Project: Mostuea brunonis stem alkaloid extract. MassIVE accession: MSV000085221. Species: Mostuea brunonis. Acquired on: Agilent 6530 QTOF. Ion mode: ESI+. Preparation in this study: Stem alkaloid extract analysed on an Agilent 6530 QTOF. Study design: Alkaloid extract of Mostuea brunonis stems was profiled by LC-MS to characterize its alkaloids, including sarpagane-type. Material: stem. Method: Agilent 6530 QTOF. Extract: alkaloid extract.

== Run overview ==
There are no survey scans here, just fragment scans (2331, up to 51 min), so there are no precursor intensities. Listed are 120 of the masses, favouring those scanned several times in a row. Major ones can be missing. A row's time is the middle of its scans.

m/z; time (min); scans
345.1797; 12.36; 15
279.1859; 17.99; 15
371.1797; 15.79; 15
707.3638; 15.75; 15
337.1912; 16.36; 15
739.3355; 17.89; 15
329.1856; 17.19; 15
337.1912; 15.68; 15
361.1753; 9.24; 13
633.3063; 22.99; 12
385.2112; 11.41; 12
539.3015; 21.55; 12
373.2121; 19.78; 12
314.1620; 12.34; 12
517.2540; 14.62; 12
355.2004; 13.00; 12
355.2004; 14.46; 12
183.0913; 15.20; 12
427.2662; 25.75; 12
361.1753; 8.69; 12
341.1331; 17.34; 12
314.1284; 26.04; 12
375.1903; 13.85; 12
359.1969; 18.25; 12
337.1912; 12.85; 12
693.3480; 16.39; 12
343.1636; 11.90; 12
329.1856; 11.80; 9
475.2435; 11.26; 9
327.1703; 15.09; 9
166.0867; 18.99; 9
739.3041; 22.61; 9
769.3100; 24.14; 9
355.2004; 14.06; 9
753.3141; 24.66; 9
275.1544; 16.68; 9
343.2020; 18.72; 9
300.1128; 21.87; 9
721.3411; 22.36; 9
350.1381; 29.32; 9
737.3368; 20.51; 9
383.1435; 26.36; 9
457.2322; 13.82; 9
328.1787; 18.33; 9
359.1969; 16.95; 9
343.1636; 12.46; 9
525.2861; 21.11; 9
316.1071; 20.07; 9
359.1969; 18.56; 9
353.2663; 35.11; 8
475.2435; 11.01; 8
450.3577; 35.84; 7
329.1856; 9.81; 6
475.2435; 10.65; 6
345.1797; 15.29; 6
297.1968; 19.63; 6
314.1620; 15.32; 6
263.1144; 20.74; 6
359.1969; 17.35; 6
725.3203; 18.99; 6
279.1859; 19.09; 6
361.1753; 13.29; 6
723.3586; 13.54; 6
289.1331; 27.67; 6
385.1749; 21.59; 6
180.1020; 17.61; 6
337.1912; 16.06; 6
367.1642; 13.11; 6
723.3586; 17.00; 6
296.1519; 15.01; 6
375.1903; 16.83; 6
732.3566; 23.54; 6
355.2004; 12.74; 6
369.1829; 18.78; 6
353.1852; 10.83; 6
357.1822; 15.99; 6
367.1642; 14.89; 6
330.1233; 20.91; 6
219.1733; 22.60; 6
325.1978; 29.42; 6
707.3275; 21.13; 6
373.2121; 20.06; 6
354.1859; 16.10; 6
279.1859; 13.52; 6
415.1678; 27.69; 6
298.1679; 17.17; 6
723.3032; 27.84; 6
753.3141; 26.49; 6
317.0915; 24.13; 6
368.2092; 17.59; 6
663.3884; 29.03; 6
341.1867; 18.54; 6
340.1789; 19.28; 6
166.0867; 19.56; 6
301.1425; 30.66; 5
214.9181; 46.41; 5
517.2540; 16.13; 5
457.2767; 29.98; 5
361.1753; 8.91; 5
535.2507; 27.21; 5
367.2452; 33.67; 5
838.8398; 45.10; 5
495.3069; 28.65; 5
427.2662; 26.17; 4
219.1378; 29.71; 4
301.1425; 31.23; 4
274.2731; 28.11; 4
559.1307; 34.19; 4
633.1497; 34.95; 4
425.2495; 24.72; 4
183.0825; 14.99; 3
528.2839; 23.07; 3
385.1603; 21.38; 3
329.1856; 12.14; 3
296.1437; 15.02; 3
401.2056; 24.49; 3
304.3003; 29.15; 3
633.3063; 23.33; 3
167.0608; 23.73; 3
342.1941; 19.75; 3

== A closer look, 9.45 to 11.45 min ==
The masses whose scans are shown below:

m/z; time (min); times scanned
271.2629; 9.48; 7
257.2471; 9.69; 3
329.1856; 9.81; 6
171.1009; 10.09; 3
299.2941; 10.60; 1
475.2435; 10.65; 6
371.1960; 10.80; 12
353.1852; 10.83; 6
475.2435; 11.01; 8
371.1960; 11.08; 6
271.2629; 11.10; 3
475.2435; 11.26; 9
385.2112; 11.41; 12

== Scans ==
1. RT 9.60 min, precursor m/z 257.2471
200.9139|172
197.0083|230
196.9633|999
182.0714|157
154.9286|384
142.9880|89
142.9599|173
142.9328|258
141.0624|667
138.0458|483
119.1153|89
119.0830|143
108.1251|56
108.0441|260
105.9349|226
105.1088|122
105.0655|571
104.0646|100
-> No annotation.

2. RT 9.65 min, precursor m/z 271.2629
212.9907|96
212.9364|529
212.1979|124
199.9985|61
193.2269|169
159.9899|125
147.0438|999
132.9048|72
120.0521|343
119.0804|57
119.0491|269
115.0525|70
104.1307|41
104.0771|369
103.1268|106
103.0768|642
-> Tentative composition C17H35O2+.

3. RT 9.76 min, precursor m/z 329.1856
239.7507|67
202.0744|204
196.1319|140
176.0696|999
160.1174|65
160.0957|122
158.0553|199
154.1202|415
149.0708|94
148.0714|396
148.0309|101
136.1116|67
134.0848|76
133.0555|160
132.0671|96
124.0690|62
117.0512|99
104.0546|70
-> Ion C19H25N2O3+, likely [M+H]+ of C19H24N2O3; structure open.

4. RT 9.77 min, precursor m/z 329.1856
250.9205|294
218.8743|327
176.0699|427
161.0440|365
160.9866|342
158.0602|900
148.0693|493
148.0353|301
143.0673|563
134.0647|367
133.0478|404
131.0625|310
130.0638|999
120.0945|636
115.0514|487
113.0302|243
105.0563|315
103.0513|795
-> Tentative composition C19H25N2O3+.

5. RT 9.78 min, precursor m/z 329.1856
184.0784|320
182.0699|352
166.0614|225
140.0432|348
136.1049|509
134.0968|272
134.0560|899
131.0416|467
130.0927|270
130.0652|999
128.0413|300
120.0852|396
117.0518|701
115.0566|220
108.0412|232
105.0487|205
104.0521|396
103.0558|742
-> Tentative composition C19H25N2O3+. Much of the strong signal is not assigned to this ion.

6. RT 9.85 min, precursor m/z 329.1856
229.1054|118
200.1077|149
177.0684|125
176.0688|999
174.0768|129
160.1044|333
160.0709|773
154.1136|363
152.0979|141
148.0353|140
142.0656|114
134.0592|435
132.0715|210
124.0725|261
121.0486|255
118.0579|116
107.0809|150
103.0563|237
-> Tentative composition C19H25N2O3+. A better scan would help confirm this. Much of the strong signal is not assigned to this ion.

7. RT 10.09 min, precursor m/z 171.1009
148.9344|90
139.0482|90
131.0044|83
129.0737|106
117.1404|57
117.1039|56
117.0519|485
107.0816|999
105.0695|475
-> Low-mass fragments fit 105.0695 C8H9+.

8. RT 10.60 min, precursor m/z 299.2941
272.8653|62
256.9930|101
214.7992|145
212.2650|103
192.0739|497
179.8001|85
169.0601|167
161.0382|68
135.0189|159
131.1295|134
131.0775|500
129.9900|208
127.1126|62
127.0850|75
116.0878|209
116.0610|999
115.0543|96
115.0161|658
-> Unassigned.

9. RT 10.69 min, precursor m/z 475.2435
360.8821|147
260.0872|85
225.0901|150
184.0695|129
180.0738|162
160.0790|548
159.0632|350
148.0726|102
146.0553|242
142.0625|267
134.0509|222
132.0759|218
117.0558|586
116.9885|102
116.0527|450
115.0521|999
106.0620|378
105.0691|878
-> Tentative composition C25H35N2O7+. A better scan would help confirm this. Much of the strong signal is not assigned to this ion.

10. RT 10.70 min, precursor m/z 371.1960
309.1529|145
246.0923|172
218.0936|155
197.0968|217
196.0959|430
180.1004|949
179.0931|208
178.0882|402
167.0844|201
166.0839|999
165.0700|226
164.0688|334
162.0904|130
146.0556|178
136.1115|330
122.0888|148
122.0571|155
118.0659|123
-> Tentative composition C21H27N2O4+. A better scan would help confirm this.

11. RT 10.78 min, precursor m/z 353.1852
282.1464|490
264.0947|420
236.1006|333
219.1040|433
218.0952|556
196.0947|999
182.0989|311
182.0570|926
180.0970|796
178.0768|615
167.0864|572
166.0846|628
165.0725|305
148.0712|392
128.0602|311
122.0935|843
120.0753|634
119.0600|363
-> Tentative composition C21H25N2O3+. A better scan would help confirm this. Much of the strong signal is not assigned to this ion.

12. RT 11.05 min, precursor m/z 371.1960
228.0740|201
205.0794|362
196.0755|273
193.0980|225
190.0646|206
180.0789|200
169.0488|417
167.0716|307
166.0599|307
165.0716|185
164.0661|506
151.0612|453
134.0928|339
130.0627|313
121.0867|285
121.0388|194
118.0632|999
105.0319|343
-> Low-mass fragments fit 169.0488 C8H9O4+, 166.0599 C7H8N3O2+, 151.0612 C6H7N4O+, 121.0388 C6H5N2O+.

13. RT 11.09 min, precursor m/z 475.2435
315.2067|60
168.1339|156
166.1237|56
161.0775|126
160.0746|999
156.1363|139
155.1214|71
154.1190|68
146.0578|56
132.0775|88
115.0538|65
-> Ion C25H35N2O7+, likely [M+H]+ of C25H34N2O7; structure open. A better scan would help confirm this. Estimated probability 0.77.
Peak formulas, by exact mass:
115.0538 = C9H7+
160.0746 = C10H10NO+

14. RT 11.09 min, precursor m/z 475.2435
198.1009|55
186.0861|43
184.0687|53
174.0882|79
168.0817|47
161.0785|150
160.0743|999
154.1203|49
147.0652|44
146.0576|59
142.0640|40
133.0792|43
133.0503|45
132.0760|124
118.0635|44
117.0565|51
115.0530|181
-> The ion is C25H35N2O7+. A better scan would help confirm this. Estimated probability 0.96.
Peak formulas, by exact mass:
115.0530 = C9H7+
142.0640 = C10H8N+
147.0652 = C6H11O4+
160.0743 = C10H10NO+

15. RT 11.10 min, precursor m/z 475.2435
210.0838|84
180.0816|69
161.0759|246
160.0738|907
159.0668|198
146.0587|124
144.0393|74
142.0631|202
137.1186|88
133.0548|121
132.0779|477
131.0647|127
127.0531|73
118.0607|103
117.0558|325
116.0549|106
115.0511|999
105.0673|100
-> Tentative composition C25H35N2O7+.

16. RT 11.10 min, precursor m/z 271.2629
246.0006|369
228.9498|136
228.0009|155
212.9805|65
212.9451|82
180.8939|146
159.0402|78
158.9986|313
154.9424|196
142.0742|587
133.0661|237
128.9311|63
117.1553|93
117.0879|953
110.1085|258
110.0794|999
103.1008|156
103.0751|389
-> Tentative composition C17H35O2+. Much of the strong signal is not assigned to this ion.

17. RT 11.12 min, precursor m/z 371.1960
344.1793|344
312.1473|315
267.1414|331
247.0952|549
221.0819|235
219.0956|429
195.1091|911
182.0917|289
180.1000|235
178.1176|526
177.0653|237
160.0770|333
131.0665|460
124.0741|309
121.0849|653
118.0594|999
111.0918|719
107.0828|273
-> Low-mass fragments fit 121.0849 C5H13O3+, 111.0918 C6H11N2+.

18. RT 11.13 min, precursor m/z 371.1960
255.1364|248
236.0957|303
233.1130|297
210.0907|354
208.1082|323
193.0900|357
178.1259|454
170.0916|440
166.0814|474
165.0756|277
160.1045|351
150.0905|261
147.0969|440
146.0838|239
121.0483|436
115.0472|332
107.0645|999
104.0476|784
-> Low-mass fragments fit 170.0916 C7H12N3O2+, 165.0756 C6H13O5+, 150.0905 C9H12NO+.

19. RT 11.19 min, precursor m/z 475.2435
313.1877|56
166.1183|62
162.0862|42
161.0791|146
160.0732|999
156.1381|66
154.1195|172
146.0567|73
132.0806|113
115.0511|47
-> Ion C25H35N2O7+, likely [M+H]+ of C25H34N2O7; structure open. A better scan would help confirm this. Estimated probability 0.78.
Peak formulas, by exact mass:
132.0806 = C9H10N+
156.1381 = C9H18NO+

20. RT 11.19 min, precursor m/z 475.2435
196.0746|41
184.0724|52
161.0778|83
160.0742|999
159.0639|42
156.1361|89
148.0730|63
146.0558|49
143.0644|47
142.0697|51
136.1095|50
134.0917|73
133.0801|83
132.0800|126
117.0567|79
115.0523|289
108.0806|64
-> The ion is C25H35N2O7+. Estimated probability 0.98. Class: Indoles and derivatives.
Peak formulas, by exact mass:
108.0806 = C7H10N+
132.0800 = C9H10N+
159.0639 = C7H11O4+
160.0742 = C10H10NO+
196.0746 = C13H10NO+

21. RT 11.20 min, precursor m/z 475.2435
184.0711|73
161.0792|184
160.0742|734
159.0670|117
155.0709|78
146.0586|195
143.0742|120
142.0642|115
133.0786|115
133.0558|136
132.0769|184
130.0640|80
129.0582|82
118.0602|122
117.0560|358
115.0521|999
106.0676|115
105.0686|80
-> The ion is C25H35N2O7+. A better scan would help confirm this.

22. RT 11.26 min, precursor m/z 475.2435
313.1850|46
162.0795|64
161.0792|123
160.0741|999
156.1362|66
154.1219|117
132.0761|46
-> Ion C25H35N2O7+, likely [M+H]+ of C25H34N2O7; structure open. A better scan would help confirm this. Estimated probability 0.77.
Peak formulas, by exact mass:
154.1219 = C9H16NO+
160.0741 = C10H10NO+

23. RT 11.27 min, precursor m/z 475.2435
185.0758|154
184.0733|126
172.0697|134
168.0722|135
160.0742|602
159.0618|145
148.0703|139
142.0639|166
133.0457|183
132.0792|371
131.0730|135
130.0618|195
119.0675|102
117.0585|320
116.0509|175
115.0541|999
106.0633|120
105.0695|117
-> The ion is C25H35N2O7+. Estimated probability 0.94.
Peak formulas, by exact mass:
105.0695 = C8H9+
115.0541 = C9H7+
131.0730 = C9H9N+•
142.0639 = C10H8N+
160.0742 = C10H10NO+
185.0758 = C4H13N2O6+

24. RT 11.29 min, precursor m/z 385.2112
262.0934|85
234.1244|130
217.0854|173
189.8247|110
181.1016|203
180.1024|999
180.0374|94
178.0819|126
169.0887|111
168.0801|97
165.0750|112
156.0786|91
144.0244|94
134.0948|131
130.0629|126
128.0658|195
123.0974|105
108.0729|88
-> Low-mass fragments fit 165.0750 C6H13O5+.

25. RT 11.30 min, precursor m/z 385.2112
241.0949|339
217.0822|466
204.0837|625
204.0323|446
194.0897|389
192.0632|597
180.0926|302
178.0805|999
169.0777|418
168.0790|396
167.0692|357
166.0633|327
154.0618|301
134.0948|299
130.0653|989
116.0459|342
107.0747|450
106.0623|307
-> Not annotated.

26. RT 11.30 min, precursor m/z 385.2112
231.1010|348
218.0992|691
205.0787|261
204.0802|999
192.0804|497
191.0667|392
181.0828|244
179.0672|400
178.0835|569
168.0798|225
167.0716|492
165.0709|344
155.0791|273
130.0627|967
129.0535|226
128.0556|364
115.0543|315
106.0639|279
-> Low-mass fragments fit 115.0543 C9H7+.

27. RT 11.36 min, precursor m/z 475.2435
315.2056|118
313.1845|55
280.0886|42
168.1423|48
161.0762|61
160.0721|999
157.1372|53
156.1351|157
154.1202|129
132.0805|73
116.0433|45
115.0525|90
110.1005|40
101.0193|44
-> Ion C25H35N2O7+, likely [M+H]+ of C25H34N2O7; structure open. Estimated probability 0.89. Class: Indoles and derivatives.
Peak formulas, by exact mass:
132.0805 = C9H10N+
315.2056 = C19H27N2O2+

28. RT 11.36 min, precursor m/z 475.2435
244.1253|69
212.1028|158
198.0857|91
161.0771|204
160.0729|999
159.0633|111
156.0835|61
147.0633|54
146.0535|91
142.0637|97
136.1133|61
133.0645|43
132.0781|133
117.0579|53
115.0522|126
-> Ion C25H35N2O7+, likely [M+H]+ of C25H34N2O7; structure open. Estimated probability 0.83. Class: Indoles and derivatives.
Peak formulas, by exact mass:
133.0645 = C9H9O+
142.0637 = C10H8N+
212.1028 = C11H16O4+•

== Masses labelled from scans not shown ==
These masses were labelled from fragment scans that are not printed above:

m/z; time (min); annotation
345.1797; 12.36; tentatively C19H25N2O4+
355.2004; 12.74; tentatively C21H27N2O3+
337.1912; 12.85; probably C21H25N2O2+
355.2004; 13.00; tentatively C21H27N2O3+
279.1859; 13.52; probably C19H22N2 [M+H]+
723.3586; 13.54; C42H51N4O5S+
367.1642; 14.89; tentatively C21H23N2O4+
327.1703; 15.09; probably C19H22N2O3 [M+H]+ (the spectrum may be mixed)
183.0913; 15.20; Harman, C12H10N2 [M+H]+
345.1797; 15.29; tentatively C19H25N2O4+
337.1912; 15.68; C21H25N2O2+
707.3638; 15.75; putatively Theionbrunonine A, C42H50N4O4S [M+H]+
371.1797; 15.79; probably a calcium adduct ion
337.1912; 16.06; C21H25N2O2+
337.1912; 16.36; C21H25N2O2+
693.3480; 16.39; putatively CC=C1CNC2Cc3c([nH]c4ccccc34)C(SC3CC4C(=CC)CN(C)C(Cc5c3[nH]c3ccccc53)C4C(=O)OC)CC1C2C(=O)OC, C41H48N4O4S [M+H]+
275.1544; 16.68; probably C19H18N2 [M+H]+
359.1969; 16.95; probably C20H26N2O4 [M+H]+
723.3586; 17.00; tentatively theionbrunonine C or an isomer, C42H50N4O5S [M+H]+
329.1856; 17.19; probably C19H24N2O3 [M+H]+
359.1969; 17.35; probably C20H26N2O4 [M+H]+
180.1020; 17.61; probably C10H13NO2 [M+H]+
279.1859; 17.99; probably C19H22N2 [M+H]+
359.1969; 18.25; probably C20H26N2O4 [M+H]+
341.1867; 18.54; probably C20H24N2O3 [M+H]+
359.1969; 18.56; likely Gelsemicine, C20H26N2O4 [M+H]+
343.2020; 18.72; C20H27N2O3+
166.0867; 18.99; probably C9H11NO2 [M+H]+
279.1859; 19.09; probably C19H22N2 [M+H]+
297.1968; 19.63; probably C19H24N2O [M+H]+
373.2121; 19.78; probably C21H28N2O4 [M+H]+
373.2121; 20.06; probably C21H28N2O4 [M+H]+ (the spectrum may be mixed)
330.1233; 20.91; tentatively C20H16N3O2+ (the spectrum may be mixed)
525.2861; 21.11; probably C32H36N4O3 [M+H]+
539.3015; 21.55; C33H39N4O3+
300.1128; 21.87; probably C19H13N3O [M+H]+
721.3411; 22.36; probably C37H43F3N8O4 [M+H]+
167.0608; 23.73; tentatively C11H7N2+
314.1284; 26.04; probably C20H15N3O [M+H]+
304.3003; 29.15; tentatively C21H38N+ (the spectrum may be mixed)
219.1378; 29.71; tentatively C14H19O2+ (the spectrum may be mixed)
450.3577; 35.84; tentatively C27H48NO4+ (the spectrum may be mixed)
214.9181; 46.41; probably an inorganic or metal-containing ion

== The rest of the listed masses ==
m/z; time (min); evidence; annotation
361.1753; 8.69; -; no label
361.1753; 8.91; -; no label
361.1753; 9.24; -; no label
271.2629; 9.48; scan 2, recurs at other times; tentatively C17H35O2+ (perhaps background, or a peak's tail)
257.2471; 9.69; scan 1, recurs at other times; no label (perhaps background, or a peak's tail)
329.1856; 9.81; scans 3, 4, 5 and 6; probably C19H24N2O3 [M+H]+
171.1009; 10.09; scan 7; no label
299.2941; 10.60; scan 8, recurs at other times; no label (perhaps background, or a peak's tail)
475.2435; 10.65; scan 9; tentatively C25H35N2O7+ (the spectrum may be mixed)
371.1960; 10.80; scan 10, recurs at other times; tentatively C21H27N2O4+ (perhaps background, or a peak's tail)
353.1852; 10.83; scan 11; tentatively C21H25N2O3+ (the spectrum may be mixed)
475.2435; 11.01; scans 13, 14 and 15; probably C25H34N2O7 [M+H]+
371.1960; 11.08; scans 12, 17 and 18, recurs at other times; no label (perhaps background, or a peak's tail)
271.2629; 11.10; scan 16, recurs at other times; tentatively C17H35O2+ (the spectrum may be mixed) (perhaps background, or a peak's tail)
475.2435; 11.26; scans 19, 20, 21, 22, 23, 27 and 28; probably C25H34N2O7 [M+H]+
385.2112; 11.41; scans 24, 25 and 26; no label
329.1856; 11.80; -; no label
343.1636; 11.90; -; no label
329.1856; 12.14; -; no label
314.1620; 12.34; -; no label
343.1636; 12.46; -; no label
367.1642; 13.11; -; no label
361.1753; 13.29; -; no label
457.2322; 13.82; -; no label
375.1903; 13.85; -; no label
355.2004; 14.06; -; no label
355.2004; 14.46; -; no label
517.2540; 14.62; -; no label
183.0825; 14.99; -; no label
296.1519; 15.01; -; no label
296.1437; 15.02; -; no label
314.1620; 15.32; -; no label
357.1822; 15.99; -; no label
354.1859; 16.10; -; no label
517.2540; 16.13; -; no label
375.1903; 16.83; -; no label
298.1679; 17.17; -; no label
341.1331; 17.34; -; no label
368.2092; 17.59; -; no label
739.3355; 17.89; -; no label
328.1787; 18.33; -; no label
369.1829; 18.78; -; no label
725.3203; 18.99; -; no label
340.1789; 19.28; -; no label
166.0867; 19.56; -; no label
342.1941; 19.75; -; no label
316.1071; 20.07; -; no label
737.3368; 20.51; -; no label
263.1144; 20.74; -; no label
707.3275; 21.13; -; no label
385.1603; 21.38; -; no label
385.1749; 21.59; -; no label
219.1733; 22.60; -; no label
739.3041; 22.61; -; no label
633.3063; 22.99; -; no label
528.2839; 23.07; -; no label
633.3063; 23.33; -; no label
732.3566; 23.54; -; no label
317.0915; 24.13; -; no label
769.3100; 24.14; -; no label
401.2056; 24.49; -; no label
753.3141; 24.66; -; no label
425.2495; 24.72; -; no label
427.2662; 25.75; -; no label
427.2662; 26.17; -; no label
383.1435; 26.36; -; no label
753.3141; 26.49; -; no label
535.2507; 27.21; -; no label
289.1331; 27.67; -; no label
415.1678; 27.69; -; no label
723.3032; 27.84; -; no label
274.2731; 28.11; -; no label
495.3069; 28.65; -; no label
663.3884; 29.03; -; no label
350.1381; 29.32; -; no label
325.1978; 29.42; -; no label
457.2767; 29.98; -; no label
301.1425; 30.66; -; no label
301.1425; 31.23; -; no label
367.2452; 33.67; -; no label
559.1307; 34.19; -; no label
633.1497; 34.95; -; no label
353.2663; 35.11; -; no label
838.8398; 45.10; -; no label